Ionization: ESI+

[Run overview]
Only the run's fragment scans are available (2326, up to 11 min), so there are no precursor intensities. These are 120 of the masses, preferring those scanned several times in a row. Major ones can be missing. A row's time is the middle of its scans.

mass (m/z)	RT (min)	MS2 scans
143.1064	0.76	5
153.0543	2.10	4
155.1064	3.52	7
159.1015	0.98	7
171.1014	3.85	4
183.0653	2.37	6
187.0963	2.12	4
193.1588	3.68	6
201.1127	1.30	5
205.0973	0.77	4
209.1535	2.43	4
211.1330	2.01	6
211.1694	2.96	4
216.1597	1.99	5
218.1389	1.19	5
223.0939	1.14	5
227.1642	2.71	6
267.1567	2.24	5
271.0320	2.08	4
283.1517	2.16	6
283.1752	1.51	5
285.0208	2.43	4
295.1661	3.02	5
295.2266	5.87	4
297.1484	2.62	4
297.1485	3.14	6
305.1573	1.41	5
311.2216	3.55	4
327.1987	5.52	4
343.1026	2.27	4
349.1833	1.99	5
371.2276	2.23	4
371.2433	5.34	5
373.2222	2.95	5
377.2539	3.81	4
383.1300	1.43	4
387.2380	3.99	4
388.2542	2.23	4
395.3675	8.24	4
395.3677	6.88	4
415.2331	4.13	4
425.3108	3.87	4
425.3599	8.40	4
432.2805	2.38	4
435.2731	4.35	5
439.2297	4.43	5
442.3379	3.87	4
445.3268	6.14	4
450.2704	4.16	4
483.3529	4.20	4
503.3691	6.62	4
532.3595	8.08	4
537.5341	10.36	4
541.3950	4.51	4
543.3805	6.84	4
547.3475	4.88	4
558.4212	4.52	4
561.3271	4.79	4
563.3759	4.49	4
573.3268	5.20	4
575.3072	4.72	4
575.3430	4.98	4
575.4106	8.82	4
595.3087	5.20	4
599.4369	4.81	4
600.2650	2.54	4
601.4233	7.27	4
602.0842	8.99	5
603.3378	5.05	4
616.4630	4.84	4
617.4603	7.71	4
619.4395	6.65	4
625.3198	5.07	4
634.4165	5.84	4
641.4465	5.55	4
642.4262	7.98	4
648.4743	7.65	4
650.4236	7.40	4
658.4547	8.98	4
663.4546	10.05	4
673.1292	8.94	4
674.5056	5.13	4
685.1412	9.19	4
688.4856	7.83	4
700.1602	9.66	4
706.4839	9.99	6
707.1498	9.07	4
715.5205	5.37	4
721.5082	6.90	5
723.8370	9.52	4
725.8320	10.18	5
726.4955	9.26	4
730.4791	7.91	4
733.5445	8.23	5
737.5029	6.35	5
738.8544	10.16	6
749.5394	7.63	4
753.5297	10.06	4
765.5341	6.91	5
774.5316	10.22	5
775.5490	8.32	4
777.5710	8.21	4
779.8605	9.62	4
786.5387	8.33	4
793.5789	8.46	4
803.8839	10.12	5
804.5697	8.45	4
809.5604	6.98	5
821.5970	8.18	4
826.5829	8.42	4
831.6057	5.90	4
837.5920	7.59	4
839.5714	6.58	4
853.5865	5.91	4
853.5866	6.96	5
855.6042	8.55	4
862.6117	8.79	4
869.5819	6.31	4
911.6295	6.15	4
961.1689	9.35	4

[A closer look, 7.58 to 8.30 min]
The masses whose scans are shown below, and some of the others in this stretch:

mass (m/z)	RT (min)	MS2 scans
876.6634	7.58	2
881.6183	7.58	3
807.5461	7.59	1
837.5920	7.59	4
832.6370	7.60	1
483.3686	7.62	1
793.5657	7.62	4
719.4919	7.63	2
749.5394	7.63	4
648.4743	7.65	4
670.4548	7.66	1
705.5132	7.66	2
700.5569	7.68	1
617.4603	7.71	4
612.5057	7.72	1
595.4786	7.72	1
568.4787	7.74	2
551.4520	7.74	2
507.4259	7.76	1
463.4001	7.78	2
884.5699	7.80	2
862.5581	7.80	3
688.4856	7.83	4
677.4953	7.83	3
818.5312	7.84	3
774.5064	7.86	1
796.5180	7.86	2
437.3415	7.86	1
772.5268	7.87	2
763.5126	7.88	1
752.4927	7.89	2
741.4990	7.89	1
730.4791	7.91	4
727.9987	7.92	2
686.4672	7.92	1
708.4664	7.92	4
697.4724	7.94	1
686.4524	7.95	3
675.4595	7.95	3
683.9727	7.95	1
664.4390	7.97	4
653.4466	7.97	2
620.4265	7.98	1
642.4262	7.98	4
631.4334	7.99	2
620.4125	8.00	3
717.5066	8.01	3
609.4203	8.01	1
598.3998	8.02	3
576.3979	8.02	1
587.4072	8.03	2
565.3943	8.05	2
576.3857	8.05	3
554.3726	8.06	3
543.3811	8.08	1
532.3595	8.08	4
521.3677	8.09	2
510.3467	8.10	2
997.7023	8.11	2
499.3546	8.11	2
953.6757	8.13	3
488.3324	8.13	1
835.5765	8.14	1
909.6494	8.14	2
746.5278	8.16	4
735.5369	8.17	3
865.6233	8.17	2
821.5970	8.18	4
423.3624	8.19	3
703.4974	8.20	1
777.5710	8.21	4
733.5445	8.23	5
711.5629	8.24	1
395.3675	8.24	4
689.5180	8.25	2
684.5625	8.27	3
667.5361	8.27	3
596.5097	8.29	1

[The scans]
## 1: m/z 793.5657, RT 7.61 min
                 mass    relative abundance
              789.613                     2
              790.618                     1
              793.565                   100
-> Tentative composition C40H82NaO13+. This ion alone may not settle the call.

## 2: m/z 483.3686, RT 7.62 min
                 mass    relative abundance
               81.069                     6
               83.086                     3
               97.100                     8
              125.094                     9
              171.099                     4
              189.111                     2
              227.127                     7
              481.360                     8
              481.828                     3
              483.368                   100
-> Tentative composition C28H51O6+. A better scan would help confirm this.
Assigned peaks:
483.368 = C28H51O6+ precursor
227.127 = C12H19O4+
189.111 = C9H17O4+
97.100 = C7H13+
83.086 = C6H11+
81.069 = C6H9+

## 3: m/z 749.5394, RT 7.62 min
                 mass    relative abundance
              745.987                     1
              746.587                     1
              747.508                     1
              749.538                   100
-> Tentative composition C38H78NaO12+. This ion alone may not settle the call.

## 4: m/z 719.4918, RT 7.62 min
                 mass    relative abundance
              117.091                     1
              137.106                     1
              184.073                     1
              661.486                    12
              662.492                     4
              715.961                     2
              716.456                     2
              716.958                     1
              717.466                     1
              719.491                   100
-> Small ions: 137.106 C8H13N2+, 117.091 C6H13O2+.

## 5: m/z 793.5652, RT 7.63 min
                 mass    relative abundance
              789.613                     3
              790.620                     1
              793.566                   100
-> Tentative composition C40H82NaO13+. This ion alone may not settle the call.

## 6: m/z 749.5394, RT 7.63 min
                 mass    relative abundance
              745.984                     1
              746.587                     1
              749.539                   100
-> Tentative composition C38H78NaO12+. This ion alone may not settle the call.

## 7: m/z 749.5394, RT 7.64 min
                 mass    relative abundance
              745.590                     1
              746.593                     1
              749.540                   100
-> Tentative composition C38H78NaO12+. This ion alone may not settle the call.

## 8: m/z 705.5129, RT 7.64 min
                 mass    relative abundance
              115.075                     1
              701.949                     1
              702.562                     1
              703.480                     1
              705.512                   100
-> Tentative composition C36H74NaO11+. This ion alone may not settle the call.

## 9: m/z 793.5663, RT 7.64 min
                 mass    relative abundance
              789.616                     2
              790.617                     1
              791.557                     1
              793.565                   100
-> Tentative composition C40H82NaO13+. This ion alone may not settle the call.

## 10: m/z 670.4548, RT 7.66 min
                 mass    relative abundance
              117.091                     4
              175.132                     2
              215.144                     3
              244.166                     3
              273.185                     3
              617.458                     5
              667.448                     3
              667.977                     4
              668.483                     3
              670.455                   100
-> Small ions: 117.091 C6H13O2+.

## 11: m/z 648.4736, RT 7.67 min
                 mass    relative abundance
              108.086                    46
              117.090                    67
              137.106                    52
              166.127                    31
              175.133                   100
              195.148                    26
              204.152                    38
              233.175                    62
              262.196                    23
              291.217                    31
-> No annotation.

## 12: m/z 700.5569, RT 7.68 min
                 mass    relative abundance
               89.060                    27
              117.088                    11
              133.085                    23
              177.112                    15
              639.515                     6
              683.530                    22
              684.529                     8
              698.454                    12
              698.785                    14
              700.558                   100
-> C36H78NO11+; most likely C36H74O11 as [M+NH4]+. No structure assigned.
Possible structures for C36H74O11 [M+NH4]+ (probability):
CCCCCCCCCCCCCCCCOCCOCCOCCOCCOCCOCCOCCOCCOCCOCCO (38%)
other (62%)
Assigned peaks:
700.558 = C36H78NO11+ precursor
683.530 = C36H75O11+
177.112 = C8H17O4+
133.085 = C6H13O3+
89.060 = C4H9O2+

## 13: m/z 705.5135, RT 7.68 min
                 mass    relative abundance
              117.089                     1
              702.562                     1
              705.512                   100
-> Elutes with scan 12, and together they fit one molecule, C36H74O11, as [M+NH4]+ there and [M+Na]+ here. From this scan alone: Tentative composition C37H74N2O8P+. A better scan would help confirm this.

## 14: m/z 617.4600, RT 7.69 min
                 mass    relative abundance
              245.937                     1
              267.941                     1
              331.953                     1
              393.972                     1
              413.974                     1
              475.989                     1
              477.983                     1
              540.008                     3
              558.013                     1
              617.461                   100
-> Tentative composition C32H66NaO9+. This ion alone may not settle the call.

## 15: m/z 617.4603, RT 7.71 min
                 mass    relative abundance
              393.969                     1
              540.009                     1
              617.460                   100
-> Tentative composition C32H66NaO9+. This ion alone may not settle the call.

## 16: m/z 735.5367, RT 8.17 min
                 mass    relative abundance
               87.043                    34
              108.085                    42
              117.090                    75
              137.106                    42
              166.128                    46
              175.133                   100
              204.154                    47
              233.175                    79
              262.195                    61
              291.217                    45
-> Small ions: 137.106 C8H13N2+, 87.043 C4H7O2+.

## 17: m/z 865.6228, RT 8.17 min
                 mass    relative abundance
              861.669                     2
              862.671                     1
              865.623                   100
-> Tentative composition C44H90NaO14+. This ion alone may not settle the call.

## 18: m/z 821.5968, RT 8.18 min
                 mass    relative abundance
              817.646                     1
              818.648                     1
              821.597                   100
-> Tentative composition C42H86NaO13+. This ion alone may not settle the call.

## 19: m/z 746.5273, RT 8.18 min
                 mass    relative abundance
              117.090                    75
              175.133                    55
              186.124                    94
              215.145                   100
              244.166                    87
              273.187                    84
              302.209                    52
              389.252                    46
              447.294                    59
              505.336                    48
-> No confident match or formula.

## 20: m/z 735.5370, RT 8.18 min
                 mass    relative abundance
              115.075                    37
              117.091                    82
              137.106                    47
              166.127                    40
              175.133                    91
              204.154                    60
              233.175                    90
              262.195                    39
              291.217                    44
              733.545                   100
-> Small ions: 117.091 C6H13O2+.

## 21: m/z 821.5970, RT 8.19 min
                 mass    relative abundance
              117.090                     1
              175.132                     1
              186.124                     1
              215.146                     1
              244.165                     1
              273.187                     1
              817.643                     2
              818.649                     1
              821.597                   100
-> Tentative composition C42H86NaO13+. This ion alone may not settle the call.

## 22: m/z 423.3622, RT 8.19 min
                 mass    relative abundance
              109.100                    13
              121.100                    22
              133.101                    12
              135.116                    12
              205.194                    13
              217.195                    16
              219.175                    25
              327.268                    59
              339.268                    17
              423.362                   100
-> C30H47O+; most likely C30H46O as [M+H]+. No structure assigned.
Assigned peaks:
423.362 = C30H47O+ precursor
339.268 = C24H35O+
327.268 = C23H35O+
219.175 = C15H23O+
217.195 = C16H25+
205.194 = C15H25+
135.116 = C10H15+
133.101 = C10H13+
121.100 = C9H13+
109.100 = C8H13+

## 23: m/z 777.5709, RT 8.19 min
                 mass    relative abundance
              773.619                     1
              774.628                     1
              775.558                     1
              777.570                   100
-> Tentative composition C40H82NaO12+. This ion alone may not settle the call.

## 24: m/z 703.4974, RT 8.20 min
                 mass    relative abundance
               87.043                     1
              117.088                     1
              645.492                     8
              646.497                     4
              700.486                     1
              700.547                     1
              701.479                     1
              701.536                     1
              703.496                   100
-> Tentative composition C36H72NaO11+.
Possible structures for C36H72O11 [M+Na]+ (probability):
CCCCCCCCCCCCCCCCCCOCCOCCOCCOCCOCCOCCOCCOCCOCC(=O)O (51%)
other (49%)

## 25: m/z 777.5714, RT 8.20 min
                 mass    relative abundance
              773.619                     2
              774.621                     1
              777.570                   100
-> Tentative composition C40H82NaO12+. This ion alone may not settle the call.

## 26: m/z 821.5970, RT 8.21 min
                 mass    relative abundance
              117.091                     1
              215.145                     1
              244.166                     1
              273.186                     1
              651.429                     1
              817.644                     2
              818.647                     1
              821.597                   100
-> Tentative composition C42H86NaO13+. This ion alone may not settle the call.

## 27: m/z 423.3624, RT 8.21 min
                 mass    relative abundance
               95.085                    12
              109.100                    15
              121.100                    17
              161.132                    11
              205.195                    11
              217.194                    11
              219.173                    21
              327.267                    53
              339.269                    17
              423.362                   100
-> C30H47O+; most likely C30H46O as [M+H]+. No structure assigned.
Assigned peaks:
423.362 = C30H47O+ precursor
327.267 = C23H35O+
219.173 = C15H23O+
217.194 = C16H25+
205.195 = C15H25+
161.132 = C12H17+
121.100 = C9H13+
109.100 = C8H13+
95.085 = C7H11+

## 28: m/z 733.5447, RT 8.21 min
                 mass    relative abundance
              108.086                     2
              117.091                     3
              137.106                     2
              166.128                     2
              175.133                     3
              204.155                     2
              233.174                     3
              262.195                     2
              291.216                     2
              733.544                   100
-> C38H78NaO11+; most likely C38H78O11 as [M+Na]+. No structure assigned. Likely class: Organooxygen compounds. This ion alone may not settle the call.
Assigned peaks:
733.544 = C38H78NaO11+ precursor
291.216 = C15H31O5+
233.174 = C12H25O4+
175.133 = C9H19O3+
117.091 = C6H13O2+

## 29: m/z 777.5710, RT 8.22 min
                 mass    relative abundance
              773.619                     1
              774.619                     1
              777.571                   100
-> Ion formula C40H82NaO12+; adduct and structure open. This ion alone may not settle the call.

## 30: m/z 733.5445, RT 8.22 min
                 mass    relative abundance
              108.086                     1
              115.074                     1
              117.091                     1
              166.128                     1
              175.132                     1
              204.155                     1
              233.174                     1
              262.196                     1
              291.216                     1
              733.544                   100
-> [M+Na]+ of C38H78O11; a weak lead is CCCCCCCCCCCCCCCCCCOCCOCCOCCOCCOCCOCCOCCOCCOCCOCCO or something close to it. Likely class: Organooxygen compounds. This ion alone may not settle the call.
Assigned peaks:
733.544 = C38H78NaO11+ precursor
291.216 = C15H31O5+
233.174 = C12H25O4+
175.132 = C9H19O3+
117.091 = C6H13O2+
115.074 = C6H11O2+

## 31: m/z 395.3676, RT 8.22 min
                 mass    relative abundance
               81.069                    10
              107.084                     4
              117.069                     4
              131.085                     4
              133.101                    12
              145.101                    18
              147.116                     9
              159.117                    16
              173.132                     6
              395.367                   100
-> Tentative composition C29H47+. Likely class: Steroids and steroid derivatives.
Possible structures (probability):
Ikshusterol, CCC(CCC(C)C1CCC2C3C(O)C=C4CC(O)CCC4(C)C3CCC12C)C(C)C as [M+H-2H2O]+ (19%)
Stigmast-4-ene-3,6-diol, CCC(CCC(C)C1CCC2C3CC(O)C4=CC(O)CCC4(C)C3CCC12C)C(C)C as [M+H-2H2O]+ (4%)
CCC(CCC(C)C1CCC2C3C=CC4=CC=CCC4(C)C3CCC12C)C(C)C as [M+H]+ (4%)
other (73%)
Assigned peaks:
395.367 = C29H47+ precursor
173.132 = C13H17+
159.117 = C12H15+
147.116 = C11H15+
145.101 = C11H13+
133.101 = C10H13+
131.085 = C10H11+
117.069 = C9H9+
107.084 = C8H11+
81.069 = C6H9+

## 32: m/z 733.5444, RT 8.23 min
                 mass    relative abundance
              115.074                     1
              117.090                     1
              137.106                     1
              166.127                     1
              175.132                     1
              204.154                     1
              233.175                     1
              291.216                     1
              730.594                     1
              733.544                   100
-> Tentative composition C38H78NaO11+. This ion alone may not settle the call.
Assigned peaks:
733.544 = C38H78NaO11+ precursor
291.216 = C15H31O5+
233.175 = C12H25O4+
175.132 = C9H19O3+
117.090 = C6H13O2+
115.074 = C6H11O2+

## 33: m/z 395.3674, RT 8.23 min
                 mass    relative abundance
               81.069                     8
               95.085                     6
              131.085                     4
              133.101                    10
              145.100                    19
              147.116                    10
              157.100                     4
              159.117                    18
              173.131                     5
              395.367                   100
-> Tentative composition C29H47+.
Possible structures (probability):
Ikshusterol, CCC(CCC(C)C1CCC2C3C(O)C=C4CC(O)CCC4(C)C3CCC12C)C(C)C as [M+H-2H2O]+ (19%)
Stigmast-4-ene-3,6-diol, CCC(CCC(C)C1CCC2C3CC(O)C4=CC(O)CCC4(C)C3CCC12C)C(C)C as [M+H-2H2O]+ (4%)
CCC(CCC(C)C1CCC2C3C=CC4=CC=CCC4(C)C3CCC12C)C(C)C as [M+H]+ (4%)
other (73%)
Assigned peaks:
395.367 = C29H47+ precursor
173.131 = C13H17+
159.117 = C12H15+
157.100 = C12H13+
147.116 = C11H15+
145.100 = C11H13+
133.101 = C10H13+
131.085 = C10H11+
95.085 = C7H11+
81.069 = C6H9+

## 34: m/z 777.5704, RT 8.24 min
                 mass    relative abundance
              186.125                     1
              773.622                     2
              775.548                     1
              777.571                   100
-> Tentative composition C40H82NaO12+. This ion alone may not settle the call.

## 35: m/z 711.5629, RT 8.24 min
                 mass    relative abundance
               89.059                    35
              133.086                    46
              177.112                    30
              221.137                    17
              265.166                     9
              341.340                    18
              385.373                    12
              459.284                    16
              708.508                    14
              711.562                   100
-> Appears at about the same time as scan 30, and the two masses fit one molecule, C38H78O11, as [M+Na]+ there and [M+H]+ here. That would make the ion C38H79O11+.
Possible structures for C38H78O11 [M+H]+ (probability):
CCCCCCCCCCCCCCCCCCOCCOCCOCCOCCOCCOCCOCCOCCOCCOCCO (44%)
other (56%)
Assigned peaks:
711.562 = C38H79O11+ precursor
341.340 = C22H45O2+

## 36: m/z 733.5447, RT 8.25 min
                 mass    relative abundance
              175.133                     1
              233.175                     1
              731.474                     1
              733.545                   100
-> Ion formula C38H78NaO11+; adduct and structure open. This ion alone may not settle the call.

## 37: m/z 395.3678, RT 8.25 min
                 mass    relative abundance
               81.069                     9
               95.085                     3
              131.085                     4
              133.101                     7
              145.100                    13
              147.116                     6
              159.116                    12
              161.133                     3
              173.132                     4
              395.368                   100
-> Tentative composition C29H47+. Likely class: Steroids and steroid derivatives.
Possible structures (probability):
Ikshusterol, CCC(CCC(C)C1CCC2C3C(O)C=C4CC(O)CCC4(C)C3CCC12C)C(C)C as [M+H-2H2O]+ (19%)
Stigmast-4-ene-3,6-diol, CCC(CCC(C)C1CCC2C3CC(O)C4=CC(O)CCC4(C)C3CCC12C)C(C)C as [M+H-2H2O]+ (4%)
CCC(CCC(C)C1CCC2C3C=CC4=CC=CCC4(C)C3CCC12C)C(C)C as [M+H]+ (4%)
other (73%)
Assigned peaks:
395.368 = C29H47+ precursor
173.132 = C13H17+
159.116 = C12H15+
147.116 = C11H15+
145.100 = C11H13+
133.101 = C10H13+
131.085 = C10H11+
95.085 = C7H11+
81.069 = C6H9+

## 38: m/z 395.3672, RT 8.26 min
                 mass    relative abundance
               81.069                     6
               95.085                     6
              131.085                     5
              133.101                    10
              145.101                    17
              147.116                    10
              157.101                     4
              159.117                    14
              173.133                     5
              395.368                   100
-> Tentative composition C29H47+. Likely class: Steroids and steroid derivatives.
Possible structures (probability):
Ikshusterol, CCC(CCC(C)C1CCC2C3C(O)C=C4CC(O)CCC4(C)C3CCC12C)C(C)C as [M+H-2H2O]+ (19%)
Stigmast-4-ene-3,6-diol, CCC(CCC(C)C1CCC2C3CC(O)C4=CC(O)CCC4(C)C3CCC12C)C(C)C as [M+H-2H2O]+ (4%)
CCC(CCC(C)C1CCC2C3C=CC4=CC=CCC4(C)C3CCC12C)C(C)C as [M+H]+ (4%)
other (73%)
Assigned peaks:
395.368 = C29H47+ precursor
159.117 = C12H15+
157.101 = C12H13+
147.116 = C11H15+
145.101 = C11H13+
133.101 = C10H13+
131.085 = C10H11+
95.085 = C7H11+
81.069 = C6H9+

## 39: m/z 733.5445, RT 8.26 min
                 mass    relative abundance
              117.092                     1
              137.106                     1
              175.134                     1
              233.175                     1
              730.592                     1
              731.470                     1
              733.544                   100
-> Ion formula C38H78NaO11+; adduct and structure open. This ion alone may not settle the call.

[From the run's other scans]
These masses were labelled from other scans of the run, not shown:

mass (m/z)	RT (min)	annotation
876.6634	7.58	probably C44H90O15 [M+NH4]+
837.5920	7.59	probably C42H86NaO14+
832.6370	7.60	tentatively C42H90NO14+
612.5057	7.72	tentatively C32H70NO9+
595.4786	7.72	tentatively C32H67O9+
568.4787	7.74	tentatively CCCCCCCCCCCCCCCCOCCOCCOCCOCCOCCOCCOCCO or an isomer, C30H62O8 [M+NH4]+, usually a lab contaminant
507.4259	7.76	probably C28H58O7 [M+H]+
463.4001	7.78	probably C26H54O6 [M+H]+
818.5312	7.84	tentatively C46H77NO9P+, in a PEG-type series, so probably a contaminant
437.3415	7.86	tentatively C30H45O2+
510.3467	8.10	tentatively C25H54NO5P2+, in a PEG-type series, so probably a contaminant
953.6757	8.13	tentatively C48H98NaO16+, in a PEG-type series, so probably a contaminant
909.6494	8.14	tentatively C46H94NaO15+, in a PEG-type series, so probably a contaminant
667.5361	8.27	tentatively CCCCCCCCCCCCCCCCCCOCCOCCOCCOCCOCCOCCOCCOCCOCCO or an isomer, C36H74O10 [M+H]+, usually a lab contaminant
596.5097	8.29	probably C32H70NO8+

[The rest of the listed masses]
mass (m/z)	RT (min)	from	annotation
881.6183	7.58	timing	probably [M+Na]+ of the molecule that gives 876.6634 (C44H90O15)
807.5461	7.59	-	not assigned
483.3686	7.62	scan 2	tentatively C28H51O6+
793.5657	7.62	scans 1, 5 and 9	tentatively C40H82NaO13+
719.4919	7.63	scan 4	not assigned
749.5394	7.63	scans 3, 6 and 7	tentatively C38H78NaO12+
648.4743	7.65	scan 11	not assigned
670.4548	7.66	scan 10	not assigned
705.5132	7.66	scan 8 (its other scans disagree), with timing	probably [M+Na]+ of the molecule that gives 700.5569 (C36H74O11)
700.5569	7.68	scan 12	probably C36H74O11 [M+NH4]+
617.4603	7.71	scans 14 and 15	tentatively C32H66NaO9+
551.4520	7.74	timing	probably [M+H]+ of the molecule that gives 568.4787 (tentatively CCCCCCCCCCCCCCCCOCCOCCOCCOCCOCCOCCOCCO or an isomer), usually a lab contaminant
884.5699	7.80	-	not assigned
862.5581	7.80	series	probably a PEG-type polymer or detergent, one of a series with steps of C2H4O
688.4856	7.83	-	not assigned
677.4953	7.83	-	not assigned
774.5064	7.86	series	probably a PEG-type polymer or detergent, one of a series with steps of C2H4O
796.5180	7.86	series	probably a PEG-type polymer or detergent, one of a series with steps of C2H4O
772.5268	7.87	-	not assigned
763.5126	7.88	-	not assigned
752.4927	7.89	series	probably a PEG-type polymer or detergent, one of a series with steps of C2H4O
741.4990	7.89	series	probably a PEG-type polymer or detergent, one of a series with steps of C2H4O
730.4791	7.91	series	probably a PEG-type polymer or detergent, one of a series with steps of C2H4O
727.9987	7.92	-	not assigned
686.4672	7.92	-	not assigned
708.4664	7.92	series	probably a PEG-type polymer or detergent, one of a series with steps of C2H4O
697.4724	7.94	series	probably a PEG-type polymer or detergent, one of a series with steps of C2H4O
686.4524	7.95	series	probably a PEG-type polymer or detergent, one of a series with steps of C2H4O
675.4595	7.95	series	probably a PEG-type polymer or detergent, one of a series with steps of C2H4O
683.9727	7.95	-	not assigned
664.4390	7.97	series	probably a PEG-type polymer or detergent, one of a series with steps of C2H4O
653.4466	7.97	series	probably a PEG-type polymer or detergent, one of a series with steps of C2H4O
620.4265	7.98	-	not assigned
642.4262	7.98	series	probably a PEG-type polymer or detergent, one of a series with steps of C2H4O
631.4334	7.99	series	probably a PEG-type polymer or detergent, one of a series with steps of C2H4O
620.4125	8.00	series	probably a PEG-type polymer or detergent, one of a series with steps of C2H4O
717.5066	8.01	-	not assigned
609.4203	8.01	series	probably a PEG-type polymer or detergent, one of a series with steps of C2H4O
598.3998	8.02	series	probably a PEG-type polymer or detergent, one of a series with steps of C2H4O
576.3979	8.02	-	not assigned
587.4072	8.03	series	probably a PEG-type polymer or detergent, one of a series with steps of C2H4O
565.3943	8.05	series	probably a PEG-type polymer or detergent, one of a series with steps of C2H4O
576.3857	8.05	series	probably a PEG-type polymer or detergent, one of a series with steps of C2H4O
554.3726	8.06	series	probably a PEG-type polymer or detergent, one of a series with steps of C2H4O
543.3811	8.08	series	probably a PEG-type polymer or detergent, one of a series with steps of C2H4O
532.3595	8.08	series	probably a PEG-type polymer or detergent, one of a series with steps of C2H4O
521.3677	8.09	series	probably a PEG-type polymer or detergent, one of a series with steps of C2H4O
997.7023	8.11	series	probably a PEG-type polymer or detergent, one of a series with steps of C2H4O
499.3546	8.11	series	probably a PEG-type polymer or detergent, one of a series with steps of C2H4O
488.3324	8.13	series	probably a PEG-type polymer or detergent, one of a series with steps of C2H4O
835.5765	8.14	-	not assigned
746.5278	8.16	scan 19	not assigned
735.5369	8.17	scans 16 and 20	not assigned
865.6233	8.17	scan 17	tentatively C44H90NaO14+, in a PEG-type series, so probably a contaminant
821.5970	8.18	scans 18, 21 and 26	tentatively C42H86NaO13+, in a PEG-type series, so probably a contaminant
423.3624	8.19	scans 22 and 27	probably C30H46O [M+H]+
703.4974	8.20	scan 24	tentatively C36H72NaO11+
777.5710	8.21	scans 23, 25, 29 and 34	tentatively C40H82NaO12+, in a PEG-type series, so probably a contaminant
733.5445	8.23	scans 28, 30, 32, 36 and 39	tentatively CCCCCCCCCCCCCCCCCCOCCOCCOCCOCCOCCOCCOCCOCCOCCOCCO or an isomer, C38H78O11 [M+Na]+, usually a lab contaminant
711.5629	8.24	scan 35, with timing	probably [M+H]+ of the molecule that gives 733.5445 (C38H78O11), usually a lab contaminant
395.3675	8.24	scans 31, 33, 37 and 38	tentatively C29H47+
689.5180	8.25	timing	probably [M+Na]+ of the molecule that gives 667.5361 (C36H74O10), usually a lab contaminant
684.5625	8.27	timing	probably [M+NH4]+ of the molecule that gives 667.5361 (C36H74O10), usually a lab contaminant

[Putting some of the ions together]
- At 7.58 min, 2 masses probably come from one molecule, C44H90O15: 876.6634 [M+NH4]+ and 881.6183 [M+Na]+.
- At 7.68 min, 2 masses probably come from one molecule, C36H74O11: 700.5569 [M+NH4]+ and 705.5132 [M+Na]+.
- At 7.74 min, 2 masses probably come from one molecule, tentatively CCCCCCCCCCCCCCCCOCCOCCOCCOCCOCCOCCOCCO or an isomer (C30H62O8), usually a lab contaminant: 568.4787 [M+NH4]+ and 551.4520 [M+H]+.
- At 8.23 min, 2 masses probably come from one molecule, tentatively CCCCCCCCCCCCCCCCCCOCCOCCOCCOCCOCCOCCOCCOCCOCCOCCO or an isomer (C38H78O11), usually a lab contaminant: 733.5445 [M+Na]+ and 711.5629 [M+H]+.
- At 8.27 min, 3 masses probably come from one molecule, tentatively CCCCCCCCCCCCCCCCCCOCCOCCOCCOCCOCCOCCOCCOCCOCCO or an isomer (C36H74O10), usually a lab contaminant: 667.5361 [M+H]+, 689.5180 [M+Na]+ and 684.5625 [M+NH4]+.